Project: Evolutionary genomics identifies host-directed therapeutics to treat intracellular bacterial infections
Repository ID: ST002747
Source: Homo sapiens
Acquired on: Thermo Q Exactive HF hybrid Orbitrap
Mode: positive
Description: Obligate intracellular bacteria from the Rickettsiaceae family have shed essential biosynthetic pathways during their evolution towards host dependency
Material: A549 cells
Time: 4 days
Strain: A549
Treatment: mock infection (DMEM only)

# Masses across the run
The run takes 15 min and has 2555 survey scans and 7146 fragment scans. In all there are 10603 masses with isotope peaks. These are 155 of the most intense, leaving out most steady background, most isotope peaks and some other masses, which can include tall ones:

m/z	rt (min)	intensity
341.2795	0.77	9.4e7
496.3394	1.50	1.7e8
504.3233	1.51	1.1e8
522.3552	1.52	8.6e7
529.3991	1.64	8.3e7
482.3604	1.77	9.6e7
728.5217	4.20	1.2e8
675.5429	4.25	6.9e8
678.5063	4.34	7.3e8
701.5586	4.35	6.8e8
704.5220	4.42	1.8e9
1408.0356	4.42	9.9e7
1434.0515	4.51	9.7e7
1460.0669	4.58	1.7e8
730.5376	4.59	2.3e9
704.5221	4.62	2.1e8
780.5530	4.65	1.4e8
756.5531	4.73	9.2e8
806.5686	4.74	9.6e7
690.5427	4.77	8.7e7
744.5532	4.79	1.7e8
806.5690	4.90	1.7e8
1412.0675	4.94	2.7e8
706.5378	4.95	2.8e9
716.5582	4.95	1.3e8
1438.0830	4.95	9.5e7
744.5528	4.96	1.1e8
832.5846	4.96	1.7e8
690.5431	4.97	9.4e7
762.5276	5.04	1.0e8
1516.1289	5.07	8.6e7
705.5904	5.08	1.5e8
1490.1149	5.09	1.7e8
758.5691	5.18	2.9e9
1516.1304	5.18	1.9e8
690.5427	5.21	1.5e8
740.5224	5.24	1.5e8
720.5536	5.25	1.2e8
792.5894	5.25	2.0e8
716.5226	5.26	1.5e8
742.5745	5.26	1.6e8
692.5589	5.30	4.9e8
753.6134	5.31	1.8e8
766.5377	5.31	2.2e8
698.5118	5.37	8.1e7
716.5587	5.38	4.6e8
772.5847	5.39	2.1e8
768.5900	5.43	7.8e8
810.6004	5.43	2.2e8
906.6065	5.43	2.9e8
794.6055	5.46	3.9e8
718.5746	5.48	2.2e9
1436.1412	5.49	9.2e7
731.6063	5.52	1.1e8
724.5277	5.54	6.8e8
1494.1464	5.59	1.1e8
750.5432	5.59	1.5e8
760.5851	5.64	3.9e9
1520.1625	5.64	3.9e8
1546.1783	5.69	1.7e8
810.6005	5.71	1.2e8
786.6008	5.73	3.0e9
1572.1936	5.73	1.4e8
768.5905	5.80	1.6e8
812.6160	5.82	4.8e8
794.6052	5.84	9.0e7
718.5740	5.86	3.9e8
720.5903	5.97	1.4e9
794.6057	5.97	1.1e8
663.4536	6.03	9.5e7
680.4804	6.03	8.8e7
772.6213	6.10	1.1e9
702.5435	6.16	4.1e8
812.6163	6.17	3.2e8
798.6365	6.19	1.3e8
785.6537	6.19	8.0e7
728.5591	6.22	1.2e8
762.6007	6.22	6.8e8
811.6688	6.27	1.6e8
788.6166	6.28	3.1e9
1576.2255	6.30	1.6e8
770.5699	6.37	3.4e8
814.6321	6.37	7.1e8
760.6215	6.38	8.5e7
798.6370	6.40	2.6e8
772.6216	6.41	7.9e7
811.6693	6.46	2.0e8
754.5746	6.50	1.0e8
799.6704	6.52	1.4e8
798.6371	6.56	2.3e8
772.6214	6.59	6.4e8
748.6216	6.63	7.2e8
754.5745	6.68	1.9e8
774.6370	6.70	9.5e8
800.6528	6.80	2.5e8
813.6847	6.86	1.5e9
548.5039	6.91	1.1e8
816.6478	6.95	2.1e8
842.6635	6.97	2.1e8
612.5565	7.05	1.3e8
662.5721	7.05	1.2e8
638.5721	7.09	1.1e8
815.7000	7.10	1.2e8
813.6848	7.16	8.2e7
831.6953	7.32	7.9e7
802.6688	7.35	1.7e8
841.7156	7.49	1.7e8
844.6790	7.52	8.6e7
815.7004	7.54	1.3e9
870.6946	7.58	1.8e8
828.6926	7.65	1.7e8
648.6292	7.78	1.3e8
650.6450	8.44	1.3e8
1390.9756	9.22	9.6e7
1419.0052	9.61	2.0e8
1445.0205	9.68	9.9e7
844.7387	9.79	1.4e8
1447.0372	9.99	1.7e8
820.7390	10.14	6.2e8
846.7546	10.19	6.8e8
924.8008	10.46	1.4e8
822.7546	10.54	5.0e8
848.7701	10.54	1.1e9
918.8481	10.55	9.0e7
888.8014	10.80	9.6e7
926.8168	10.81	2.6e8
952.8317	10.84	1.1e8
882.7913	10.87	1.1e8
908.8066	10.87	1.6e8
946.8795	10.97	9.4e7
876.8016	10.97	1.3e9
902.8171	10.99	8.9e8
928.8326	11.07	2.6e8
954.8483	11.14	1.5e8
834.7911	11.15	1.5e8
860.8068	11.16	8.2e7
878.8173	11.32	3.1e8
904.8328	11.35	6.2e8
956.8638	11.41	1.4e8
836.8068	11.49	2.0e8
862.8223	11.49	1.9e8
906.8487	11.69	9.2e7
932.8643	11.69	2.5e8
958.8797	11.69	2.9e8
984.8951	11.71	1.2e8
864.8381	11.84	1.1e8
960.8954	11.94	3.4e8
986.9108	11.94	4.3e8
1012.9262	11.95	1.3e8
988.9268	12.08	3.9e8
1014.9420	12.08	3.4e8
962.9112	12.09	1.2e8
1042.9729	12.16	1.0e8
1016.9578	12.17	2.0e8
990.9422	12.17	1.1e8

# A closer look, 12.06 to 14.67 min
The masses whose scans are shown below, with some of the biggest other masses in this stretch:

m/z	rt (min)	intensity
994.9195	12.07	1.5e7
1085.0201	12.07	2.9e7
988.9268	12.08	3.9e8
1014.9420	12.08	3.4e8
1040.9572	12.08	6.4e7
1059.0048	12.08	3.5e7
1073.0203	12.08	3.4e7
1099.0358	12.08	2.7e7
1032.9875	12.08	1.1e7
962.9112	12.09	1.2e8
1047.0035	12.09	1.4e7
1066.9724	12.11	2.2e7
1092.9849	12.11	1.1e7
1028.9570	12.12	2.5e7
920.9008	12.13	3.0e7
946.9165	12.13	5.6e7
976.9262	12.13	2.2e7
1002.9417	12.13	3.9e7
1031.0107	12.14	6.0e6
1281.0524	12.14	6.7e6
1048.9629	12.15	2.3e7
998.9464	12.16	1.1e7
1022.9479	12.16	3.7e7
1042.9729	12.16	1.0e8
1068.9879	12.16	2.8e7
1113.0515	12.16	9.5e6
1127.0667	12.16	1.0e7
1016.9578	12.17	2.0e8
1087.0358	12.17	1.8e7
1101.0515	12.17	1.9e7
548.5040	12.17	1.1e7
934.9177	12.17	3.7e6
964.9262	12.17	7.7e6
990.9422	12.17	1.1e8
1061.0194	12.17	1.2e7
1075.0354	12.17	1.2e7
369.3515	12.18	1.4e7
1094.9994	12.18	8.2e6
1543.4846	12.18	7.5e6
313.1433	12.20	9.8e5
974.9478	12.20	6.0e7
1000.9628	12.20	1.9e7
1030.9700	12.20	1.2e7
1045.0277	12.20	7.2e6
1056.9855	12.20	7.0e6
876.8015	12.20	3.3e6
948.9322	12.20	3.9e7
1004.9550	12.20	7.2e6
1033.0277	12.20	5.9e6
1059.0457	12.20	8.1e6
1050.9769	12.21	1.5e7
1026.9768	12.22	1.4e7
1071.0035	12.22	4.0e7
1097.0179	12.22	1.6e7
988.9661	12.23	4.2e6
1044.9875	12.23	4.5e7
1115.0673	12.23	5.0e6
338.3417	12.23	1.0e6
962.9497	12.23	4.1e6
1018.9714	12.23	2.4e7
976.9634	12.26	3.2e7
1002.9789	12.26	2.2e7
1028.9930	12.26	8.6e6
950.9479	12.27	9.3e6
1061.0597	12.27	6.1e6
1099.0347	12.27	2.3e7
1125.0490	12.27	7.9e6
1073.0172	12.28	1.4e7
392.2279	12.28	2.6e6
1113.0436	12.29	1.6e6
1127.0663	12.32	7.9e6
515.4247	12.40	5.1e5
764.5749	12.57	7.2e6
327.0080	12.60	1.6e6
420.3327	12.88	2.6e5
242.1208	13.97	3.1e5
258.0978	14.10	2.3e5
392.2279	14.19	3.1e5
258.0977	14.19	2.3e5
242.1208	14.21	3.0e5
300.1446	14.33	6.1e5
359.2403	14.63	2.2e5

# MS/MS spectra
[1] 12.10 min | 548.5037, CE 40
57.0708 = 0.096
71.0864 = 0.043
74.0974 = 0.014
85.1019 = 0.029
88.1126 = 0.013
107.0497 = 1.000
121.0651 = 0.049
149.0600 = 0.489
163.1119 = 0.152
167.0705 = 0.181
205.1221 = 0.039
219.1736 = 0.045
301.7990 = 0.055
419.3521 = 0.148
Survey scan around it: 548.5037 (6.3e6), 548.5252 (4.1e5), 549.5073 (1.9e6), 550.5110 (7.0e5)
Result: [M+NH4]+ of C35H62O3; probably Irganox 1076, CCCCCCCCCCCCCCCCCCOC(=O)CCc1cc(C(C)(C)C)c(O)c(C(C)(C)C)c1 or a near isomer. (p = 0.82). Likely class: Fatty Acyls.
Annotated peaks: 167.0705 C9H11O3+; 163.1119 C11H15O+; 149.0600 C9H9O2+; 121.0651 C8H9O+; 107.0497 C7H7O+; 71.0864 C5H11+; 57.0708 C4H9+

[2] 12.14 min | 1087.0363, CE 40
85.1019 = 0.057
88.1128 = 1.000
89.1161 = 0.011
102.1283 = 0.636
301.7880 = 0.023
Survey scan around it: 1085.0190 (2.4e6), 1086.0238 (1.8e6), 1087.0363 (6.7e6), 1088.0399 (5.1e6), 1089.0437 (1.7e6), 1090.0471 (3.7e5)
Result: Small ions: 102.1283 C6H16N+, 88.1128 C5H14N+, 85.1019 C6H13+.

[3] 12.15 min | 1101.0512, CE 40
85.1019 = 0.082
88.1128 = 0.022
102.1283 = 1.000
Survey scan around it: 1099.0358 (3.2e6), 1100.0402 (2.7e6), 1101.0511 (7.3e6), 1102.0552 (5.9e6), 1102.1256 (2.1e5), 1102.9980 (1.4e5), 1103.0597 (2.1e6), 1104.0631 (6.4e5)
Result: Best ion formula, uncertain: C71H138NO6+. (p = 0.77).
Annotated peaks: 85.1019 C6H13+

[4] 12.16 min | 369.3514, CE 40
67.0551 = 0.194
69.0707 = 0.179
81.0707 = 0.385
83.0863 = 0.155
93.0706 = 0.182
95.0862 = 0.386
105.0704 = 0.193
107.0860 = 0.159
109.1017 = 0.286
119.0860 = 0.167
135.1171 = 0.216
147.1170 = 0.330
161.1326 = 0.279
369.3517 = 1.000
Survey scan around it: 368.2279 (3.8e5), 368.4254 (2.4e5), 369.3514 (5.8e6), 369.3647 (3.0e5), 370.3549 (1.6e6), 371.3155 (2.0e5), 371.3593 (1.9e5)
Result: The ion is C27H45+. (p = 1.00).
Chance of each structure: Cholestan-3-One, CC(C)CCCC(C)C1CCC2C3CCC4CC(=O)CCC4(C)C3CCC12C as [M+H-H2O]+: 0.18; 5-beta-cholestan-3-beta,6-beta-diol, CC(C)CCCC(C)C1CCC2C3CC(O)C4CC(O)CCC4(C)C3CCC12C as [M+H-2H2O]+: 0.07; 5beta-cholestane-3alpha,7alpha-diol, CC(C)CCCC(C)C1CCC2C3C(O)CC4CC(O)CCC4(C)C3CCC12C as [M+H-2H2O]+: 0.06; 5alpha-Hydroxycholesterol, CC(C)CCCC(C)C1CCC2C3CCC4(O)CC(O)CCC4(C)C3CCC12C as [M+H-2H2O]+: 0.06; CC(C)CCCC(C)C1CCC2C3CCC4CC(O)CC(O)C4(C)C3CCC12C as [M+H-2H2O]+: 0.05; other: 0.58
Annotated peaks: 369.3517 precursor; 161.1326 C12H17+; 147.1170 C11H15+; 135.1171 C10H15+; 119.0860 C9H11+; 109.1017 C8H13+; 107.0860 C8H11+; 105.0704 C8H9+; 95.0862 C7H11+; 93.0706 C7H9+; 83.0863 C6H11+; 81.0707 C6H9+; 69.0707 C5H9+; 67.0551 C5H7+

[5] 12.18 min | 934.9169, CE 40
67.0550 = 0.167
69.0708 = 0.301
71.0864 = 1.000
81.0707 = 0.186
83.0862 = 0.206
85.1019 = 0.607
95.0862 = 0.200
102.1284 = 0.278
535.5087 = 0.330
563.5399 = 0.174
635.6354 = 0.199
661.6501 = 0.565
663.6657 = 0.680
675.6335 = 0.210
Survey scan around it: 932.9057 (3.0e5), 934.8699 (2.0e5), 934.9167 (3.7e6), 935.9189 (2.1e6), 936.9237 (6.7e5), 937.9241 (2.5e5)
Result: Best ion formula, uncertain: C60H120NO5+. (p = 0.53).
Annotated peaks: 635.6354 C42H83O3+; 95.0862 C7H11+; 85.1019 C6H13+; 83.0862 C6H11+; 81.0707 C6H9+; 71.0864 C5H11+; 69.0708 C5H9+; 67.0550 C5H7+

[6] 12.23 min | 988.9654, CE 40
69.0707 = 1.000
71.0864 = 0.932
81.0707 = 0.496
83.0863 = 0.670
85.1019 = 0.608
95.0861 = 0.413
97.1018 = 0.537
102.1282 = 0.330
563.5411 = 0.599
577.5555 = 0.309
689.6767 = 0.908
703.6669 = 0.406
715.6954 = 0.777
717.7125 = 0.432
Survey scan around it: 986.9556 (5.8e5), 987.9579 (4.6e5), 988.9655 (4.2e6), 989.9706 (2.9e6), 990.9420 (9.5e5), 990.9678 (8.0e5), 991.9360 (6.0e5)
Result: Best ion formula, uncertain: C64H126NO5+. (p = 0.50).
Annotated peaks: 563.5411 C37H71O3+; 97.1018 C7H13+; 95.0861 C7H11+; 85.1019 C6H13+; 83.0863 C6H11+; 81.0707 C6H9+; 71.0864 C5H11+; 69.0707 C5H9+

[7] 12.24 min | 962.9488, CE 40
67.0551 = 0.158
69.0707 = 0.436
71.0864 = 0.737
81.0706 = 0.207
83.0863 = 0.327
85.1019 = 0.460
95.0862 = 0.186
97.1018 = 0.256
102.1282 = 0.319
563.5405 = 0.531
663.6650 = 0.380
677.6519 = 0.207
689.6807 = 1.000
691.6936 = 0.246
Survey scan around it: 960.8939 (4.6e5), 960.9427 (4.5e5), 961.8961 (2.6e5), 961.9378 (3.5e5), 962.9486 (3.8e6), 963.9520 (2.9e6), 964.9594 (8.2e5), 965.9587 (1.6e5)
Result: Small ions: 102.1282 C6H16N+, 97.1018 C7H13+, 95.0862 C7H11+, 85.1019 C6H13+, 83.0863 C6H11+, 81.0706 C6H9+, 71.0864 C5H11+, 69.0707 C5H9+, 67.0551 C5H7+.

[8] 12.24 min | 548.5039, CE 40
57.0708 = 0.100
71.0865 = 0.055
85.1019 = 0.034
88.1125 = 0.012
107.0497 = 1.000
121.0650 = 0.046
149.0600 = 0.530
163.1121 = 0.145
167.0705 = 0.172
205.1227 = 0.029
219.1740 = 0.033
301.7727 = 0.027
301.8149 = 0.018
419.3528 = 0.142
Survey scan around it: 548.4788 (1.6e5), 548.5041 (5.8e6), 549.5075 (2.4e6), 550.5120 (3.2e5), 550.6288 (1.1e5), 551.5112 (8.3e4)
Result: [M+NH4]+ of C35H62O3; probably Irganox 1076, CCCCCCCCCCCCCCCCCCOC(=O)CCc1cc(C(C)(C)C)c(O)c(C(C)(C)C)c1 or a near isomer. (p = 0.82).
Annotated peaks: 167.0705 C9H11O3+; 163.1121 C11H15O+; 149.0600 C9H9O2+; 121.0650 C8H9O+; 107.0497 C7H7O+; 71.0865 C5H11+; 57.0708 C4H9+

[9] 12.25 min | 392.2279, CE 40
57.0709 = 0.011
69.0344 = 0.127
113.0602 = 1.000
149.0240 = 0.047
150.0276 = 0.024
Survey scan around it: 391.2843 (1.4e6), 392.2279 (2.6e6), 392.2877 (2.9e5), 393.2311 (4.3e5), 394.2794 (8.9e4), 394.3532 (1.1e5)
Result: C18H34NO8+; most likely C18H30O8 as [M+NH4]+. No structure assigned. (p = 0.98).
Chance of each structure for C18H30O8 [M+NH4]+: C=C(C)C(=O)OCCOCCOCCOCCOCCOC(=O)C(=C)C: 0.53; other: 0.47
Annotated peaks: 149.0240 C8H5O3+; 113.0602 C6H9O2+; 69.0344 C4H5O+

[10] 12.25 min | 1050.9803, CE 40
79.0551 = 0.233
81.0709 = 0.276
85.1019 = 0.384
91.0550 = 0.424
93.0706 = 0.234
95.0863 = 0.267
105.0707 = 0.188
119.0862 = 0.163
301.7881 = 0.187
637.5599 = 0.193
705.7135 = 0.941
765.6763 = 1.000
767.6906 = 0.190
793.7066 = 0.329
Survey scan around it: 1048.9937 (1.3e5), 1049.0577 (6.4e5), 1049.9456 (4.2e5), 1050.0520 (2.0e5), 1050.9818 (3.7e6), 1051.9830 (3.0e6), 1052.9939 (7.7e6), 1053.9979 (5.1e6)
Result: The ion is C69H128NO5+. (p = 0.97). Likely class: Glycerolipids.
Annotated peaks: 705.7135 C47H93O3+; 637.5599 C43H73O3+; 119.0862 C9H11+; 105.0707 C8H9+; 95.0863 C7H11+; 93.0706 C7H9+; 91.0550 C7H7+; 85.1019 C6H13+; 81.0709 C6H9+; 79.0551 C6H7+

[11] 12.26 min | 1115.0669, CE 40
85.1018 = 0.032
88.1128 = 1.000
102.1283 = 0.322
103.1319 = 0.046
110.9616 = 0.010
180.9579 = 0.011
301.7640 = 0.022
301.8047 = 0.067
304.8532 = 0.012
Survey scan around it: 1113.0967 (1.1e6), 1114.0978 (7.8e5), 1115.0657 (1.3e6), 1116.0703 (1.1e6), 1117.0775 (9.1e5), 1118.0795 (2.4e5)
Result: Small ions: 102.1283 C6H16N+, 88.1128 C5H14N+.

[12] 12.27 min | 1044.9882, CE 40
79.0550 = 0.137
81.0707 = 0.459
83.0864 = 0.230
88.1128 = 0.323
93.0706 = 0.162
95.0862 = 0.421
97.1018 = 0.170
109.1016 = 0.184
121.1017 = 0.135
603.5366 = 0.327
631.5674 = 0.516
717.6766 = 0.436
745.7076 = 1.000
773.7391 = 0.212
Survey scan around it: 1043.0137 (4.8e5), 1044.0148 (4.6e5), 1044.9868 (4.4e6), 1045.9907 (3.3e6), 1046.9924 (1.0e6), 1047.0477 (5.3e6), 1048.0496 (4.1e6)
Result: The ion is C67H130NO6+. (p = 0.98). Likely class: Glycerolipids.
Annotated peaks: 603.5366 C39H71O4+; 121.1017 C9H13+; 109.1016 C8H13+; 97.1018 C7H13+; 95.0862 C7H11+; 93.0706 C7H9+; 83.0864 C6H11+; 81.0707 C6H9+; 79.0550 C6H7+

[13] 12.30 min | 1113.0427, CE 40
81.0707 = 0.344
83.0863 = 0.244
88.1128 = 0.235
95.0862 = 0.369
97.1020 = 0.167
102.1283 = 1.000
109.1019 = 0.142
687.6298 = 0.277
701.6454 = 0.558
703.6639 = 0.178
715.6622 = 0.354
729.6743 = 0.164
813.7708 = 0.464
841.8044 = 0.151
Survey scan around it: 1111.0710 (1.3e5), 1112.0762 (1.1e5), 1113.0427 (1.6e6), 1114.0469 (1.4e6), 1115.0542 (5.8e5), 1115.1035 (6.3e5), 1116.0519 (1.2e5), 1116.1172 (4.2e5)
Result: Small ions: 109.1019 C8H13+, 102.1283 C6H16N+, 97.1020 C7H13+, 95.0862 C7H11+, 88.1128 C5H14N+, 83.0863 C6H11+, 81.0707 C6H9+.

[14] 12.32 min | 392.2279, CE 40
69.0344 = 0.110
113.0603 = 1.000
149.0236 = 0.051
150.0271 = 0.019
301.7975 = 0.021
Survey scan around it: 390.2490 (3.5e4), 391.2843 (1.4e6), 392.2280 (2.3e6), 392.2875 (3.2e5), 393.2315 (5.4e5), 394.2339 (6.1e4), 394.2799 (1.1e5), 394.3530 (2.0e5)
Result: C18H34NO8+; most likely C18H30O8 as [M+NH4]+. No structure assigned. (p = 0.98).
Chance of each structure for C18H30O8 [M+NH4]+: C=C(C)C(=O)OCCOCCOCCOCCOCCOC(=O)C(=C)C: 0.53; other: 0.47
Annotated peaks: 149.0236 C8H5O3+; 113.0603 C6H9O2+; 69.0344 C4H5O+

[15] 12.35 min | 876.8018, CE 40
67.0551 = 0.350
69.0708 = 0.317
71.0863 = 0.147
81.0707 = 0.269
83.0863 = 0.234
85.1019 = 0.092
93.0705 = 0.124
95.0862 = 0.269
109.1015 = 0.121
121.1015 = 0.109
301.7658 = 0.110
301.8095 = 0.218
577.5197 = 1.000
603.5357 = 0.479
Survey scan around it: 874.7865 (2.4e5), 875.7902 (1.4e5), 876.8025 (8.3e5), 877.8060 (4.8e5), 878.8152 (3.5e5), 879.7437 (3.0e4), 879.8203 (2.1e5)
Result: triacylglycerol; TG 52:2; C55H102O6; [M+NH4]+.
Annotated peaks: 121.1015 C9H13+; 109.1015 C8H13+; 95.0862 C7H11+; 93.0705 C7H9+; 85.1019 C6H13+; 83.0863 C6H11+; 81.0707 C6H9+; 71.0863 C5H11+; 69.0708 C5H9+; 67.0551 C5H7+

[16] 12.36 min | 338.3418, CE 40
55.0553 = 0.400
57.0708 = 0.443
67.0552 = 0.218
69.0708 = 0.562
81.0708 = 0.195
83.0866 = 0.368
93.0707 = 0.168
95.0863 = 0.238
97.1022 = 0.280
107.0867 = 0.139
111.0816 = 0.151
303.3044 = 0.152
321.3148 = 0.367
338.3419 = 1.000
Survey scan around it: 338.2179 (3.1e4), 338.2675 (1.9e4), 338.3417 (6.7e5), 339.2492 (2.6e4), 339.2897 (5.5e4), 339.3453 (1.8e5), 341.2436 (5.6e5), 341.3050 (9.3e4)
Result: The ion is C22H44NO+. (p = 1.00).
Annotated peaks: 338.3419 precursor; 111.0816 C7H11O+; 107.0867 C8H11+; 97.1022 C7H13+; 95.0863 C7H11+; 93.0707 C7H9+; 83.0866 C6H11+; 81.0708 C6H9+; 69.0708 C5H9+; 67.0552 C5H7+; 57.0708 C4H9+; 55.0553 C4H7+

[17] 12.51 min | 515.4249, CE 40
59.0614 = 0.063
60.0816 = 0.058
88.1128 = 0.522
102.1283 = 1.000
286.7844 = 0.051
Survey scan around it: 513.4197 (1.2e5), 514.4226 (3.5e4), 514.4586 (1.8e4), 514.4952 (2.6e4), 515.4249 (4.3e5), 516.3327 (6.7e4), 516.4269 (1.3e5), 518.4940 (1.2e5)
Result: Small ions: 102.1283 C6H16N+, 88.1128 C5H14N+, 60.0816 C3H10N+.

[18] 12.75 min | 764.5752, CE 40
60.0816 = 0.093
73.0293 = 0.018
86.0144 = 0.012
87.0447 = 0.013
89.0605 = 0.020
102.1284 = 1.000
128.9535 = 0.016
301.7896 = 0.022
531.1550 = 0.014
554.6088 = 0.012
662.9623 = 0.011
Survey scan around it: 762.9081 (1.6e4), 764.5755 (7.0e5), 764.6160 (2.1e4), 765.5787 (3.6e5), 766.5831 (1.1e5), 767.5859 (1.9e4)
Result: Small ions: 102.1284 C6H16N+, 60.0816 C3H10N+.

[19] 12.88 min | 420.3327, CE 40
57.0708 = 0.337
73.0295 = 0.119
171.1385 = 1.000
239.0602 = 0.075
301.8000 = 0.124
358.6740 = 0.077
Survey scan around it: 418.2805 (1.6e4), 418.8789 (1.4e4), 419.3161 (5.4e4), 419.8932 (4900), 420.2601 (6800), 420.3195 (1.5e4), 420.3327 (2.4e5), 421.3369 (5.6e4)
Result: [M+NH4]+ of C22H42O6, probably Triethylene glycol bis(2-ethylhexanoate), CCCCC(CC)C(=O)OCCOCCOCCOC(=O)C(CC)CCCC. (p = 0.84).
Chance of each structure for C22H42O6 [M+NH4]+: Triethylene glycol bis(2-ethylhexanoate), CCCCC(CC)C(=O)OCCOCCOCCOC(=O)C(CC)CCCC: 0.84; other: 0.16
Annotated peaks: 171.1385 C10H19O2+ from *CCOC(=O)C(CC)CCCC; 73.0295 C3H5O2+; 57.0708 C4H9+ from *CCCC

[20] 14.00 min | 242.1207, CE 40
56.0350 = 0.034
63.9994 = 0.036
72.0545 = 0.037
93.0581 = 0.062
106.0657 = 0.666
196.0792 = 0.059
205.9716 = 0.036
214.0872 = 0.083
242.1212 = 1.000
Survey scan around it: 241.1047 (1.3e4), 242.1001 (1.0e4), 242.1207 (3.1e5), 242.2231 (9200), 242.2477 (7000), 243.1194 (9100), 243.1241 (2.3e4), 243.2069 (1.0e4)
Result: C12H20NO2S+; most likely C12H19NO2S as [M+H]+. No structure assigned. This scan alone may not settle the call. (p = 0.90).
Annotated peaks: 242.1212 precursor; 106.0657 C7H8N+ (loss of C5H12O2S)

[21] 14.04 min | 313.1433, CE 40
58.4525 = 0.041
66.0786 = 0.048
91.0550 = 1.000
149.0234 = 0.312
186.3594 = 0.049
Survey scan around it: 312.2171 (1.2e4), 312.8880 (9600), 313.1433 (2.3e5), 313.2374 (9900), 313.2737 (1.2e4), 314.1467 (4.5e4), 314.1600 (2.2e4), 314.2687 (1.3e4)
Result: [M+H]+ of C19H20O4: Benzyl butyl phthalate, CCCCOC(=O)c1ccccc1C(=O)OCc1ccccc1, or an isomer much like it. (p = 0.90). Likely class: Benzene and substituted derivatives.
Annotated peaks: 149.0234 C8H5O3+ (loss of C11H16O); 91.0550 C7H7+

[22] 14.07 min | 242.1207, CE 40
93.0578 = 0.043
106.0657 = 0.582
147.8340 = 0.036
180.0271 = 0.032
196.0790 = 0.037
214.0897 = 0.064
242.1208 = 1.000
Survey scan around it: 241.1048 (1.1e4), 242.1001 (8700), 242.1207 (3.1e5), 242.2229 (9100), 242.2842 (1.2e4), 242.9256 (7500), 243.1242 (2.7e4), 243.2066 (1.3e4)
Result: Formula candidates: C12H20NO2S+, score 0.32. Losses from the precursor: C2H4 to 214.0897. Small ions: 106.0657 C7H8N+.

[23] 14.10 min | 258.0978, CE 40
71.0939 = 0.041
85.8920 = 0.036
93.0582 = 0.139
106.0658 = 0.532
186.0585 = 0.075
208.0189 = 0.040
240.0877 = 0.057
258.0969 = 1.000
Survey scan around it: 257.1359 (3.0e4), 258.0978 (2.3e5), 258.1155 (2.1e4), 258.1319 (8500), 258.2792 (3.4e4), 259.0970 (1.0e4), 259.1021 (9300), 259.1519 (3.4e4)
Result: Formula candidates: C11H16NO6+, score 0.79. The first would be C11H15NO6 as [M+H]+. If C11H16NO6+: assigned product ions: 240.0877 C11H14NO5+, 106.0658 C7H8N+. Losses from the precursor: H2O to 240.0877.

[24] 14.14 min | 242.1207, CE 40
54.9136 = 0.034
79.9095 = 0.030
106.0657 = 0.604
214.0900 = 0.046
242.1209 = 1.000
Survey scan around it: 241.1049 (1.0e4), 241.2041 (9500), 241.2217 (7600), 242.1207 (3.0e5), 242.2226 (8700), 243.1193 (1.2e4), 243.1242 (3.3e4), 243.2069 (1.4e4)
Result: C12H20NO2S+; most likely C12H19NO2S as [M+H]+. No structure assigned. (p = 0.76). Likely class: Benzene and substituted derivatives.
Annotated peaks: 242.1209 precursor; 214.0900 C10H16NO2S+ (loss of C2H4); 106.0657 C7H8N+ (loss of C5H12O2S)

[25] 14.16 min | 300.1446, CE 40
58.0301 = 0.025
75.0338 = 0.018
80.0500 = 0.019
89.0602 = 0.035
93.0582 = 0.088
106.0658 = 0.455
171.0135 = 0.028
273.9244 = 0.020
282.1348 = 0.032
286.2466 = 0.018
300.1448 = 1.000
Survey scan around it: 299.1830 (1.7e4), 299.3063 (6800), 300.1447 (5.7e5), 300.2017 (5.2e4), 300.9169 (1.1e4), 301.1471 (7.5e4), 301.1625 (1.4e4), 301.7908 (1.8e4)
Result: Formula candidates: C14H22NO6+, score 0.88. The first would be C14H21NO6 as [M+H]+. If C14H22NO6+: peaks explained: 282.1348 C14H20NO5+, 106.0658 C7H8N+, 89.0602 C4H9O2+, 80.0500 C5H6N+.

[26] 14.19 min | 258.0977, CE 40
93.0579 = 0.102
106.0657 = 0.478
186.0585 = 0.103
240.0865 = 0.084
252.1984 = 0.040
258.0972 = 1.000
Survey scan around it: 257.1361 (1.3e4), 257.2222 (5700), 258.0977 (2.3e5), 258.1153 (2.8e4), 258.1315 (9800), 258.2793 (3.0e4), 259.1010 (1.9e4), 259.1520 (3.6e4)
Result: Formula candidates: C11H16NO6+, score 0.79. The first would be C11H15NO6 as [M+H]+. Small ions: 106.0657 C7H8N+.

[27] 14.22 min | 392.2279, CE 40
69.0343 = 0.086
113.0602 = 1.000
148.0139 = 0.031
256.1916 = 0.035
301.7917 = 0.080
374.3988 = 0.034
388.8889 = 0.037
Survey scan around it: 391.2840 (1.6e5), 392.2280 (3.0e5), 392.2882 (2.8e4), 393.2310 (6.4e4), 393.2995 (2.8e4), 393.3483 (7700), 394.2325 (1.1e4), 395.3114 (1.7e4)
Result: [M+NH4]+ of C18H30O8; a weak lead is C=C(C)C(=O)OCCOCCOCCOCCOCCOC(=O)C(=C)C or something close to it. (p = 0.52).
Chance of each structure for C18H30O8 [M+NH4]+: C=C(C)C(=O)OCCOCCOCCOCCOCCOC(=O)C(=C)C: 0.37; other: 0.63
Annotated peaks: 113.0602 C6H9O2+; 69.0343 C4H5O+

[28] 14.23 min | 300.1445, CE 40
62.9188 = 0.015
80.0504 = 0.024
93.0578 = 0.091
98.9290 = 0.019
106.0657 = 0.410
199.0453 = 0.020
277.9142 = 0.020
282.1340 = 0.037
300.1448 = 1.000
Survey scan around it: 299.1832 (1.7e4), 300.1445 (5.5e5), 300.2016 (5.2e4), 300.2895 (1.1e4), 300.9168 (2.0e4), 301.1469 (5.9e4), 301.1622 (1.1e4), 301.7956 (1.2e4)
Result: Formula candidates: C14H22NO6+, score 0.85. The first would be C14H21NO6 as [M+H]+. If C14H22NO6+: fragments: 106.0657 C7H8N+, 80.0504 C5H6N+.

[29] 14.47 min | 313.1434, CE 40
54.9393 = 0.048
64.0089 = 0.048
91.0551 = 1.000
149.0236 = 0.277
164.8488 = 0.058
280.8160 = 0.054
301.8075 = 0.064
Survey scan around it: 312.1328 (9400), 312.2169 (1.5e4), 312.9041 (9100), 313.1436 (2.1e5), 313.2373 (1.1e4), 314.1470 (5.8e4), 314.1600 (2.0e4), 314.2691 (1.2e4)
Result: [M+H]+ of C19H20O4; a weak lead is Benzyl butyl phthalate, CCCCOC(=O)c1ccccc1C(=O)OCc1ccccc1 or something close to it. (p = 0.64). Likely class: Benzene and substituted derivatives.
Annotated peaks: 149.0236 C8H5O3+ (loss of C11H16O); 91.0551 C7H7+

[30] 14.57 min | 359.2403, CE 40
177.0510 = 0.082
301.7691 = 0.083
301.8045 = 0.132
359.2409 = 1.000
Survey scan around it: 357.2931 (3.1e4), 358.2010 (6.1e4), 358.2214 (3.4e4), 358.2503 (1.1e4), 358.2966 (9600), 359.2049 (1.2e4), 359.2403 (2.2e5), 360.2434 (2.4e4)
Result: The ion is C17H36NaO6+. Another ion of the same compound would help confirm this.

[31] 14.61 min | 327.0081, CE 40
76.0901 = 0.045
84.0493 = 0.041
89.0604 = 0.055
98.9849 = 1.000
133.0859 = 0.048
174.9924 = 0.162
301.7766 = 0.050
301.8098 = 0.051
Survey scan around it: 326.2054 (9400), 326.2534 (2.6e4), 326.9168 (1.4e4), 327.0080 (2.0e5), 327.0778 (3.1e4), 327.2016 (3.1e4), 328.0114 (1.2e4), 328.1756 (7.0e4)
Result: The ion is C9H19Cl3O4P+.

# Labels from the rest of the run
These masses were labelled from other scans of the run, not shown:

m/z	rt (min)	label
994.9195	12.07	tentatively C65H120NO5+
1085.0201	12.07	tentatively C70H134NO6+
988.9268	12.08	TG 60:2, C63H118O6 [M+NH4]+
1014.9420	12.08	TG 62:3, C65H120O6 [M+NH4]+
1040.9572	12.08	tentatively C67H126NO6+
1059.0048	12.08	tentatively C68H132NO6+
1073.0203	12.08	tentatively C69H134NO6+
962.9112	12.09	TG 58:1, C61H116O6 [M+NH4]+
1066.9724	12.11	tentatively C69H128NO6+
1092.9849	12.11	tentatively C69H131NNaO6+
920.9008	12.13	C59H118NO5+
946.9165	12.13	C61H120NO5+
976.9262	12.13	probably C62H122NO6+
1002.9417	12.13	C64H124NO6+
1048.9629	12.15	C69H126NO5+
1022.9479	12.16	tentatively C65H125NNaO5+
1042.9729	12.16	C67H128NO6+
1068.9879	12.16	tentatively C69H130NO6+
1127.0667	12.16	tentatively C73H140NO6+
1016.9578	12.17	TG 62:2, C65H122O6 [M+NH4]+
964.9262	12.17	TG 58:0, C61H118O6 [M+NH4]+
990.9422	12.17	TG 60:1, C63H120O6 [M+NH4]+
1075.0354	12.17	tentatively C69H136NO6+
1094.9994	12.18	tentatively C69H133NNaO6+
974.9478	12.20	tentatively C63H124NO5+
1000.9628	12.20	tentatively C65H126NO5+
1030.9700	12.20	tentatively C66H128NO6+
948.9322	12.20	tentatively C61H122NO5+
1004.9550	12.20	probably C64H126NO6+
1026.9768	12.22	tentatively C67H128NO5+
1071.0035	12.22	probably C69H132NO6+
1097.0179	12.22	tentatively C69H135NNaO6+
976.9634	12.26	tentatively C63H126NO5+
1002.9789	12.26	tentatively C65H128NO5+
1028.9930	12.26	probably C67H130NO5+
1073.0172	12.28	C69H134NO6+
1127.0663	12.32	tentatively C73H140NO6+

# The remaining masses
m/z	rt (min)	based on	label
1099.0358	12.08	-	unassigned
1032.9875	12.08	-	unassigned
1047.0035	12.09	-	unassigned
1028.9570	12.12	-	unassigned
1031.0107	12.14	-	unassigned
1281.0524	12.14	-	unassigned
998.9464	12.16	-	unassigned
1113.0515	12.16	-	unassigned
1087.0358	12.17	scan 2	unassigned
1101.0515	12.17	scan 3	tentatively C71H138NO6+
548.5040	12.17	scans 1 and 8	likely Irganox 1076 or an isomer, C35H62O3 [M+NH4]+, usually a lab contaminant
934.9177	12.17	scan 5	tentatively C60H120NO5+
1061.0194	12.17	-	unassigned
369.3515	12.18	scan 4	C27H45+
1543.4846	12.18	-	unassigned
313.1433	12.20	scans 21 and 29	Benzyl butyl phthalate or an isomer, C19H20O4 [M+H]+, usually a lab contaminant
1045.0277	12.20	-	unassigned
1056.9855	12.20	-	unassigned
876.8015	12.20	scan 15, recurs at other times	TG 52:2, C55H102O6 [M+NH4]+ (perhaps background, or a peak's tail)
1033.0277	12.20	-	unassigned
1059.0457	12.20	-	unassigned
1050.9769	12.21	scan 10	C69H128NO5+
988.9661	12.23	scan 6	tentatively C64H126NO5+
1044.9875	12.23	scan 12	C67H130NO6+
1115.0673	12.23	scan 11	unassigned
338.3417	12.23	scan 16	C22H44NO+
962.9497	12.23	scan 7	unassigned
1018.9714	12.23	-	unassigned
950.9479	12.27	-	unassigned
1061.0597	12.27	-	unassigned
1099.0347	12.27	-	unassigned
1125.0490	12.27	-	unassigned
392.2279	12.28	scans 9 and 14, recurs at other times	probably C18H30O8 [M+NH4]+ (perhaps background, or a peak's tail)
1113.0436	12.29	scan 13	unassigned
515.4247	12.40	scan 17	unassigned
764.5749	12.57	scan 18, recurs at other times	unassigned (perhaps background, or a peak's tail)
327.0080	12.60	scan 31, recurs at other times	probably C9H19Cl3O4P+ (perhaps background, or a peak's tail)
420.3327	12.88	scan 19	likely Triethylene glycol bis(2-ethylhexanoate), C22H42O6 [M+NH4]+, usually a lab contaminant
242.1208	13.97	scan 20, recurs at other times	probably C12H19NO2S [M+H]+ (perhaps background, or a peak's tail)
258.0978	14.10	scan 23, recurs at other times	unassigned (perhaps background, or a peak's tail)
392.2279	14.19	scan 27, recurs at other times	tentatively C=C(C)C(=O)OCCOCCOCCOCCOCCOC(=O)C(=C)C or an isomer, C18H30O8 [M+NH4]+, usually a lab contaminant (perhaps background, or a peak's tail)
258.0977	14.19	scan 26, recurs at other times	unassigned (perhaps background, or a peak's tail)
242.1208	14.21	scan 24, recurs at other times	probably C12H19NO2S [M+H]+ (perhaps background, or a peak's tail)
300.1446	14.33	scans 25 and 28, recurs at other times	unassigned (perhaps background, or a peak's tail)
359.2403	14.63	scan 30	probably C17H36NaO6+